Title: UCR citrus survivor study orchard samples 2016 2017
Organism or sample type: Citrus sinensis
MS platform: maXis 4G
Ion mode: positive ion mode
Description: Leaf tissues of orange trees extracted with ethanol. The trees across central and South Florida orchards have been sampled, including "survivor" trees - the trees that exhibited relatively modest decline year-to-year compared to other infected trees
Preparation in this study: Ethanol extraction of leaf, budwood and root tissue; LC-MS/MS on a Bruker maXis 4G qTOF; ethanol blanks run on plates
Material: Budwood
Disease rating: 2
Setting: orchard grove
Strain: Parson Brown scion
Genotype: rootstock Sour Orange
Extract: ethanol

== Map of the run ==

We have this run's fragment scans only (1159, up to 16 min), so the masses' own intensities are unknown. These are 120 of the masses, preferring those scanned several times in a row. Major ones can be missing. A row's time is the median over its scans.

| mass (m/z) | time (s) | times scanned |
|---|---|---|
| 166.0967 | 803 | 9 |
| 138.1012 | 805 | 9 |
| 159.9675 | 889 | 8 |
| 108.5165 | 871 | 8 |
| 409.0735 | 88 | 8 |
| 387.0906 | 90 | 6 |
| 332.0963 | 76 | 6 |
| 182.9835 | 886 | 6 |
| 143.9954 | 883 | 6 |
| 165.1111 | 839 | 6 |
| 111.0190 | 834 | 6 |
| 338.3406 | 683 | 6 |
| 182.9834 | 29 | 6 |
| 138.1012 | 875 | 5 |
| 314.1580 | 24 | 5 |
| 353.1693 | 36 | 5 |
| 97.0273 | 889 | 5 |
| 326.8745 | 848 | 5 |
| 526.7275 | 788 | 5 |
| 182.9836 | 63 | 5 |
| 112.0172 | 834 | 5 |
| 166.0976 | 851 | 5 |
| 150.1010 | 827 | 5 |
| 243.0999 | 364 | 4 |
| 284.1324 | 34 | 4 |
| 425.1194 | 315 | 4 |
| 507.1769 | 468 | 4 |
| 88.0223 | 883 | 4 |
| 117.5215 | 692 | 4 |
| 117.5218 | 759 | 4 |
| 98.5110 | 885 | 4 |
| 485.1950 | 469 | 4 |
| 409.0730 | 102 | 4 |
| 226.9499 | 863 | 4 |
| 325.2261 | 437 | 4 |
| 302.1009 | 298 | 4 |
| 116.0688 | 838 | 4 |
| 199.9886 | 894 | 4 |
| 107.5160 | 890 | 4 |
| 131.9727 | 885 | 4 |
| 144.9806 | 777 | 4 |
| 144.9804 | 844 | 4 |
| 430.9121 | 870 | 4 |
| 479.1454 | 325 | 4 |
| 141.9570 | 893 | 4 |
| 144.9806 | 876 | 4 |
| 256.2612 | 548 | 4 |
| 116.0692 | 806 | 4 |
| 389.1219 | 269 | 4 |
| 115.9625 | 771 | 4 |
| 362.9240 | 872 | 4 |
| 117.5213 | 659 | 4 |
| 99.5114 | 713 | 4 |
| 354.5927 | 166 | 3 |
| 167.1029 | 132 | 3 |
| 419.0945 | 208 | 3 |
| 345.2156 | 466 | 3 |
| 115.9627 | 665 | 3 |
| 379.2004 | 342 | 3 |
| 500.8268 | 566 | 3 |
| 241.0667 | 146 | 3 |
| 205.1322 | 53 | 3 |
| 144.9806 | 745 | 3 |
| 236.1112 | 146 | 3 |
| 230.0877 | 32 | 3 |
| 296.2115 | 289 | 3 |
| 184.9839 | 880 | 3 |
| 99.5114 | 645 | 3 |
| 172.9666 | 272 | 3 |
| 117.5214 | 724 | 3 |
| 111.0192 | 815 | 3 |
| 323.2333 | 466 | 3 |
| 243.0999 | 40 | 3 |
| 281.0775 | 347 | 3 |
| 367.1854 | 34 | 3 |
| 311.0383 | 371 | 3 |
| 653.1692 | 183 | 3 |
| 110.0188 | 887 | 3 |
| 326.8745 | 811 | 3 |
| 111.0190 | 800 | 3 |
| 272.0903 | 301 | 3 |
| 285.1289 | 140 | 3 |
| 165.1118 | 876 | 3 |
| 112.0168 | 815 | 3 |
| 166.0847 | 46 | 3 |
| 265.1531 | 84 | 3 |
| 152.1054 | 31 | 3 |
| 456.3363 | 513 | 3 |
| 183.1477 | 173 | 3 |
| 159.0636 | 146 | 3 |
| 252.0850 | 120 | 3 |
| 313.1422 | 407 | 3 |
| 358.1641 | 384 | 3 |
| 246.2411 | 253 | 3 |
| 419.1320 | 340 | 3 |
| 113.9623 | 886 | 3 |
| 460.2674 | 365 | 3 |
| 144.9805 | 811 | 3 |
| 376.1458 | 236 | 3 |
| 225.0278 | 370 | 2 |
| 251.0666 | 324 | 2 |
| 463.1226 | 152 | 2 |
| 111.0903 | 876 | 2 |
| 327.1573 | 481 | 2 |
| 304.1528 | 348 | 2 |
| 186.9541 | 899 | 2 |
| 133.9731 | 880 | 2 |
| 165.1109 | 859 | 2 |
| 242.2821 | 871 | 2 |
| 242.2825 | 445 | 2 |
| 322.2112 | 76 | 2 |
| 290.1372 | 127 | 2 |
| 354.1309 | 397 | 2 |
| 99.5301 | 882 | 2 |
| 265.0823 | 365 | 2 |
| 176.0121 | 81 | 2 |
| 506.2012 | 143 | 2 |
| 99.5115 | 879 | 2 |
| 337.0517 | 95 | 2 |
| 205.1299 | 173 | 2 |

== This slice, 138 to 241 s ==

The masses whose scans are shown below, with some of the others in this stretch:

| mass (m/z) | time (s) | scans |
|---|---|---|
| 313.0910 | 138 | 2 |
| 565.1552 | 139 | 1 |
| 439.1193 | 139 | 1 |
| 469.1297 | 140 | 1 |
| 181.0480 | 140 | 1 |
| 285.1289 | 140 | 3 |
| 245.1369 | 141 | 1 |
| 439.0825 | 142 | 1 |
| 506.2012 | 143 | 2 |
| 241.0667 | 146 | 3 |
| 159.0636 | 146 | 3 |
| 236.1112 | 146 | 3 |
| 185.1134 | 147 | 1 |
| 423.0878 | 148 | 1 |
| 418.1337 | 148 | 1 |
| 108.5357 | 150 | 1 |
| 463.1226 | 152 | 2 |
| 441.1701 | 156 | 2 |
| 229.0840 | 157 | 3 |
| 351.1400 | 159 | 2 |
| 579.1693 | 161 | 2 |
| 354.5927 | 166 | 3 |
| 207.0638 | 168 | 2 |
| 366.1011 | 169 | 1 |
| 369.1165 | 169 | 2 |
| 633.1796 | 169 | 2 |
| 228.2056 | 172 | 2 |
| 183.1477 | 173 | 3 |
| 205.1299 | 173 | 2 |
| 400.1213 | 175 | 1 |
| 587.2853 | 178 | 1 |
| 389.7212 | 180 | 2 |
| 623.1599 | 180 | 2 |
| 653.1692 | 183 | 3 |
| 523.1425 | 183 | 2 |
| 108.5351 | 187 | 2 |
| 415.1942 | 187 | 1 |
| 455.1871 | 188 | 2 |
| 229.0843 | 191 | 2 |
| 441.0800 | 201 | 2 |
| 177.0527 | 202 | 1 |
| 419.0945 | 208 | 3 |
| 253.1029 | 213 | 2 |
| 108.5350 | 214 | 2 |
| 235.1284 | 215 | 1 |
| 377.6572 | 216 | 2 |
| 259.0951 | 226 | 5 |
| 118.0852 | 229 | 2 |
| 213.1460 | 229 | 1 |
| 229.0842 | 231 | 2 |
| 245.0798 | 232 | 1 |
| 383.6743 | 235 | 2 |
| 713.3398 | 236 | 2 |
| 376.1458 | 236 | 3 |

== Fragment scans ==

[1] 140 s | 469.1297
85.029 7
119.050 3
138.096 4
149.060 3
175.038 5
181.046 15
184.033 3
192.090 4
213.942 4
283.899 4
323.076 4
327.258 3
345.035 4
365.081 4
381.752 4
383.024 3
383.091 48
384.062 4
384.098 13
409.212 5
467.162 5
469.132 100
Ion formula probably C21H25O12+. This scan alone may not settle the call.

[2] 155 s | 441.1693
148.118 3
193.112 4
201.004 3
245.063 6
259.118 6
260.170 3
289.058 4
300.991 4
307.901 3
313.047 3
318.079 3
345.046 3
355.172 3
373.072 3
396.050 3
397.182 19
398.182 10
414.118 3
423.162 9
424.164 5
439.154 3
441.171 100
Ion formula probably C19H30NaO10+. This scan alone may not settle the call.

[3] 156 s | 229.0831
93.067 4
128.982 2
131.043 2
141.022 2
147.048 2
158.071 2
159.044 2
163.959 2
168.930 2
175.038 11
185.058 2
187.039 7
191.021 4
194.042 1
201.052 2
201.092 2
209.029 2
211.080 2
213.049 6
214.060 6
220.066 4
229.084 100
Ion formula probably C12H14NaO3+. This scan alone may not settle the call.

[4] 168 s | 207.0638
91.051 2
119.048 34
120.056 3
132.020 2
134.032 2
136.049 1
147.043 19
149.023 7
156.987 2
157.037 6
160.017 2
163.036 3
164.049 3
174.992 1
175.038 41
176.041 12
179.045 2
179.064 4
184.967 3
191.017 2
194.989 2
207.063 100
[M+H-H2O]+ of C11H12O5; best candidate, uncertain: Sinapic acid, COc1cc(C=CC(=O)O)cc(OC)c1O. This scan alone may not settle the call. (p = 0.61).
Peaks:
m/z 207.063 C11H11O4+ precursor
m/z 175.038 C10H7O3+ (loss of CH4O)
m/z 149.023 C8H5O3+ (loss of C3H6O)
m/z 147.043 C9H7O2+ (loss of C2H4O2)
m/z 119.048 C8H7O+ (loss of C3H4O3)
Possible structures for C11H12O5 [M+H-H2O]+ (probability):
Sinapic acid, COc1cc(C=CC(=O)O)cc(OC)c1O (0.61)
other (0.39)

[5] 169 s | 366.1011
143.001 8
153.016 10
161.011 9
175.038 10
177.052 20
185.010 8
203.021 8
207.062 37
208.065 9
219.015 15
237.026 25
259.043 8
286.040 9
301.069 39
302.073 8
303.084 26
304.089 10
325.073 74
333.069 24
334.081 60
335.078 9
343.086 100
Likely metal adduct ion. (p = 0.52)

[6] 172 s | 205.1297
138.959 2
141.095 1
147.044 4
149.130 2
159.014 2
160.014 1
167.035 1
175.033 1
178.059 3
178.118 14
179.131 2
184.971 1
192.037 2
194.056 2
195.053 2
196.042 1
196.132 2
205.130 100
The ion is C10H18N2NaO+. This scan alone may not settle the call.

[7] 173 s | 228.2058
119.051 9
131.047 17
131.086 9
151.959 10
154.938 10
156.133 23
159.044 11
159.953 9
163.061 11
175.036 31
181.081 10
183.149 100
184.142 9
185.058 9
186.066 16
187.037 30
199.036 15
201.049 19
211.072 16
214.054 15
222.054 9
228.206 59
Ion formula probably C12H26N3O+. This spectrum alone may not be enough to confirm it. Some main peaks are unassigned, so the spectrum may be mixed.

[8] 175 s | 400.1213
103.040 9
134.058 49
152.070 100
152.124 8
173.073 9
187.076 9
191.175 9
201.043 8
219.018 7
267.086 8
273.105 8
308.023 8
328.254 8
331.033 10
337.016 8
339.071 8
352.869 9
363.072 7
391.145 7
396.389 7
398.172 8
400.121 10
Likely formula C17H21NO10 ([M+H]+, ion C17H22NO10+). This scan alone may not settle the call. (p = 0.89).
Peaks:
m/z 400.121 C17H22NO10+ precursor
m/z 339.071 C15H15O9+ (loss of C2H7NO)
m/z 267.086 C13H15O6+
m/z 187.076 C12H11O2+
m/z 152.070 C8H10NO2+
m/z 103.040 C4H7O3+
Possible structures for C17H21NO10 [M+H]+ (probability):
CNc1ccccc1C(=O)OC1OC(COC(=O)CC(=O)O)C(O)C(O)C1O (in silico) (0.11)
other (0.89)

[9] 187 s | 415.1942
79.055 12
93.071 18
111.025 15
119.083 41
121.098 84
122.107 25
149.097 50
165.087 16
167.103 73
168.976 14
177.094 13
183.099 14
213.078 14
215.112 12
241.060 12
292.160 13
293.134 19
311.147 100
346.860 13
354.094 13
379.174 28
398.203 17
The ion is C20H31O9+. This scan alone may not settle the call. Some main peaks are unassigned, so the spectrum may be mixed.

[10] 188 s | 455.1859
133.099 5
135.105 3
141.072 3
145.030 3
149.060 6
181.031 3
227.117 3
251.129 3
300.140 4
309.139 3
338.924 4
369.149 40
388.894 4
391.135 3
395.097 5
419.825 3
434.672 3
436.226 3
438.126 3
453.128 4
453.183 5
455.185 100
Likely formula C20H32O10 ([M+Na]+, ion C20H32NaO10+). This scan alone may not settle the call. (p = 0.72).
Peaks:
m/z 455.185 C20H32NaO10+ precursor
m/z 369.149 C16H26NaO8+ (loss of C4H6O2)
m/z 251.129 C14H19O4+
m/z 149.060 C9H9O2+
m/z 145.030 C9H5O2+

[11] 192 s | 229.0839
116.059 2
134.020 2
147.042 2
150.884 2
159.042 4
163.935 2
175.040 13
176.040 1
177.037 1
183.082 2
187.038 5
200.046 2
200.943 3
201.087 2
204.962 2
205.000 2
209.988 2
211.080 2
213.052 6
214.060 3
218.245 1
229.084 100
The ion is C14H13O3+. This scan alone may not settle the call.

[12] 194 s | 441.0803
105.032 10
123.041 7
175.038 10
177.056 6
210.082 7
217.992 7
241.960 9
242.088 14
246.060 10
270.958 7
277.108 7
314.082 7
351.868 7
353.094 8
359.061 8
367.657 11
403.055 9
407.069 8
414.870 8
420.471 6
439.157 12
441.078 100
The ion is C20H18NaO10+. This ion alone may not settle the call.

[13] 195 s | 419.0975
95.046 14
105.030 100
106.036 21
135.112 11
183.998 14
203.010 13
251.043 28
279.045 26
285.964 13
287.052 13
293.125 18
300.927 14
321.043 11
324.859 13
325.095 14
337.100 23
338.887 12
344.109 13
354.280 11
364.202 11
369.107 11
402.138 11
The ion is C20H19O10+. This scan alone may not settle the call. Some main peaks are unassigned, so the spectrum may be mixed.

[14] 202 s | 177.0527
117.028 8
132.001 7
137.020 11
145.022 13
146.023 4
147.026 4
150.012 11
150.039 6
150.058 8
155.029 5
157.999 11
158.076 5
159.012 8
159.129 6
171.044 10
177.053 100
Ion formula probably C8H10NaO3+. May be an in-source fragment.

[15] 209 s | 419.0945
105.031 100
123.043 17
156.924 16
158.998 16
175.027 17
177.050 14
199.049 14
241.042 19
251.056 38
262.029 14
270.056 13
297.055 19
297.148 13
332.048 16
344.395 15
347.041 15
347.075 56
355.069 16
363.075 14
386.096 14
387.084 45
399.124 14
Ion formula probably C20H19O10+. This scan alone may not settle the call. Some main peaks are unassigned, so the spectrum may be mixed.

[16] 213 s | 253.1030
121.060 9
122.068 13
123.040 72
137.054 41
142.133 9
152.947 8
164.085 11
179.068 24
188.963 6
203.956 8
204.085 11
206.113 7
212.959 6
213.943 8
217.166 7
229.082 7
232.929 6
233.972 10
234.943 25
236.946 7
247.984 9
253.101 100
Losses from the precursor: C5H8O4 to 121.060. Low-mass fragments fit 142.133 C7H16N3+.

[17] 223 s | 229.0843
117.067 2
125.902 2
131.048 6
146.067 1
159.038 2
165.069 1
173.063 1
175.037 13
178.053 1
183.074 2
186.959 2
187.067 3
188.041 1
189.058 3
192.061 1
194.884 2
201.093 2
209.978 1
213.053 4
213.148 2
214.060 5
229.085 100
Ion formula probably C14H13O3+.

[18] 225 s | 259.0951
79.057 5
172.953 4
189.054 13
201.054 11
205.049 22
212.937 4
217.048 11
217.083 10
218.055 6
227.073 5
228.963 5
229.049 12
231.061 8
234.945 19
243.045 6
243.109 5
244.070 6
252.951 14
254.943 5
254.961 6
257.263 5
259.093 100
Losses from the precursor: C2H2O to 217.083, C3H6 to 217.048.

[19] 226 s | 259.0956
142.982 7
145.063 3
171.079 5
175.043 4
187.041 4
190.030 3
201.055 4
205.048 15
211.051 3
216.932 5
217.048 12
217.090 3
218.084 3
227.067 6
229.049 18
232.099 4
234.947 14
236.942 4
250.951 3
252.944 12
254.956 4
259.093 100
Losses from the precursor: C3H6 to 217.048.

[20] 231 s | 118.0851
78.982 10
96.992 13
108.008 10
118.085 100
The ion is C5H12NO2+. This scan alone may not settle the call.

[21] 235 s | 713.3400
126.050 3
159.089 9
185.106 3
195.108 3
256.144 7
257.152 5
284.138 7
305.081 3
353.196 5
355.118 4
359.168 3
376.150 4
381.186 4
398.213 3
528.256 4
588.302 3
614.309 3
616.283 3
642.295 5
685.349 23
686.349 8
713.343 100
Likely formula C37H44N8O7 ([M+H]+, ion C37H45N8O7+). (p = 0.89). Likely class: Carboxylic acids and derivatives. This scan alone may not settle the call.
Peaks:
m/z 713.343 C37H45N8O7+ precursor
m/z 685.349 C36H45N8O6+ (loss of CO)
m/z 642.295 C35H40N5O7+ (loss of C2H5N3)
m/z 616.283 C32H38N7O6+ (loss of C5H7NO)
m/z 614.309 C33H40N7O5+ (loss of C4H5NO2)
m/z 256.144 C15H18N3O+
m/z 195.108 C5H15N4O4+
m/z 185.106 C12H13N2+
Possible structures for C37H44N8O7 [M+H]+ (probability):
CC1NC(=O)CNC(=O)CNC(=O)C(Cc2ccccc2)NC(=O)C(Cc2c[nH]c3ccccc23)NC(=O)C2CCCN2C(=O)C2CCCN2C1=O (in silico) (0.17)
other (0.83)

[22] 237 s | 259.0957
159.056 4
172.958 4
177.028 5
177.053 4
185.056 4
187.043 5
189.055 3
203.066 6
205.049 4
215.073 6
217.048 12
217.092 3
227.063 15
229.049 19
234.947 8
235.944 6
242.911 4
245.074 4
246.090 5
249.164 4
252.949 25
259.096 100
The ion is C15H15O4+. This scan alone may not settle the call.

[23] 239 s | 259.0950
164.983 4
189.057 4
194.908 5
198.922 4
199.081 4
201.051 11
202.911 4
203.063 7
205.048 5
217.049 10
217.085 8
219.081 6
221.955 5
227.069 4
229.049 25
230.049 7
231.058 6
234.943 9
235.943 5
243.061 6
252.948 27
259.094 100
The ion is C15H15O4+. This scan alone may not settle the call.

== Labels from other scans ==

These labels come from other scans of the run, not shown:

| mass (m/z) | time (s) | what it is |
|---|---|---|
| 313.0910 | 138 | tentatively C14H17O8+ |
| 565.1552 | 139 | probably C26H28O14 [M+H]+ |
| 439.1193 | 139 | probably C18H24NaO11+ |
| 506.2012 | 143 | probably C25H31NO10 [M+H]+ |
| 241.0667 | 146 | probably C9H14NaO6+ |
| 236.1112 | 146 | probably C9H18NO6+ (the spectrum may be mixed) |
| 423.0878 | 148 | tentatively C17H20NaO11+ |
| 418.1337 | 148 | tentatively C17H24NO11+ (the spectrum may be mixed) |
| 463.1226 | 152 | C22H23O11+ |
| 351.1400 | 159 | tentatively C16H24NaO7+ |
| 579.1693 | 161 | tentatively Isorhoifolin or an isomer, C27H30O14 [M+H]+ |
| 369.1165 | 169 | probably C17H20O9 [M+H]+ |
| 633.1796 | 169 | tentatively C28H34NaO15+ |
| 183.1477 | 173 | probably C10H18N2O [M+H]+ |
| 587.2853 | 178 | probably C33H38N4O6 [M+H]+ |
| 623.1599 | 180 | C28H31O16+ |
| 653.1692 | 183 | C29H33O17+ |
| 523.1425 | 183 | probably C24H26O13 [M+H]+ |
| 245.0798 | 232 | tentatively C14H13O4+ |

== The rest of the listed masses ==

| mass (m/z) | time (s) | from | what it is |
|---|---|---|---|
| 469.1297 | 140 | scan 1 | tentatively C21H25O12+ |
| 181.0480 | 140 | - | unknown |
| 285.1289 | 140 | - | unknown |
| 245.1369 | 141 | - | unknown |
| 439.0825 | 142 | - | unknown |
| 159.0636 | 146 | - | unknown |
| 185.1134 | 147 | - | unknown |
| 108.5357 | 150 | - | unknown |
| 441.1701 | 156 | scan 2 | tentatively C19H30NaO10+ |
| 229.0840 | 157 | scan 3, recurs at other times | tentatively C12H14NaO3+ (perhaps background, or a peak's tail) |
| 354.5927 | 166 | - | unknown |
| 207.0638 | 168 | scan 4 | tentatively Sinapic acid, C11H12O5 [M+H-H2O]+ |
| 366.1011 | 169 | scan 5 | probably a metal adduct ion |
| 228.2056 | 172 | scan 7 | tentatively C12H26N3O+ (the spectrum may be mixed) |
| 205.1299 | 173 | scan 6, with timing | probably [M+Na]+ of the molecule that gives 183.1477 (C10H18N2O) |
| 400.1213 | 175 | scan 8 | probably C17H21NO10 [M+H]+ |
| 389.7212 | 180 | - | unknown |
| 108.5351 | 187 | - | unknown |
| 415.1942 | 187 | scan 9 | probably C20H31O9+ (the spectrum may be mixed) |
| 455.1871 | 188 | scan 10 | probably C20H32O10 [M+Na]+ |
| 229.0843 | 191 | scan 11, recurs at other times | probably C14H13O3+ (perhaps background, or a peak's tail) |
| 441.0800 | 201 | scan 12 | probably C20H18NaO10+ |
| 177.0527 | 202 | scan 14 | tentatively C8H10NaO3+ |
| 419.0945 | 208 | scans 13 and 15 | probably C20H19O10+ (the spectrum may be mixed) |
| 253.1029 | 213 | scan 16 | unknown |
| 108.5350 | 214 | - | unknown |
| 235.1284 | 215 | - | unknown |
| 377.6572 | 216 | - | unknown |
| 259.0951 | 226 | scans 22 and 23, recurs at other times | probably C15H15O4+ (perhaps background, or a peak's tail) |
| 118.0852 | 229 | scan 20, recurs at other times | probably C5H12NO2+ (perhaps background, or a peak's tail) |
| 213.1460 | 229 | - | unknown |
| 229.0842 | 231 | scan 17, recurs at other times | tentatively C14H13O3+ (perhaps background, or a peak's tail) |
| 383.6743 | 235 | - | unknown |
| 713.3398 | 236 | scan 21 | probably C37H44N8O7 [M+H]+ |
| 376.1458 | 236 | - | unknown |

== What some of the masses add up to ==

- At 173 s, 2 masses probably come from one molecule, C10H18N2O: 183.1477 [M+H]+ and 205.1299 [M+Na]+.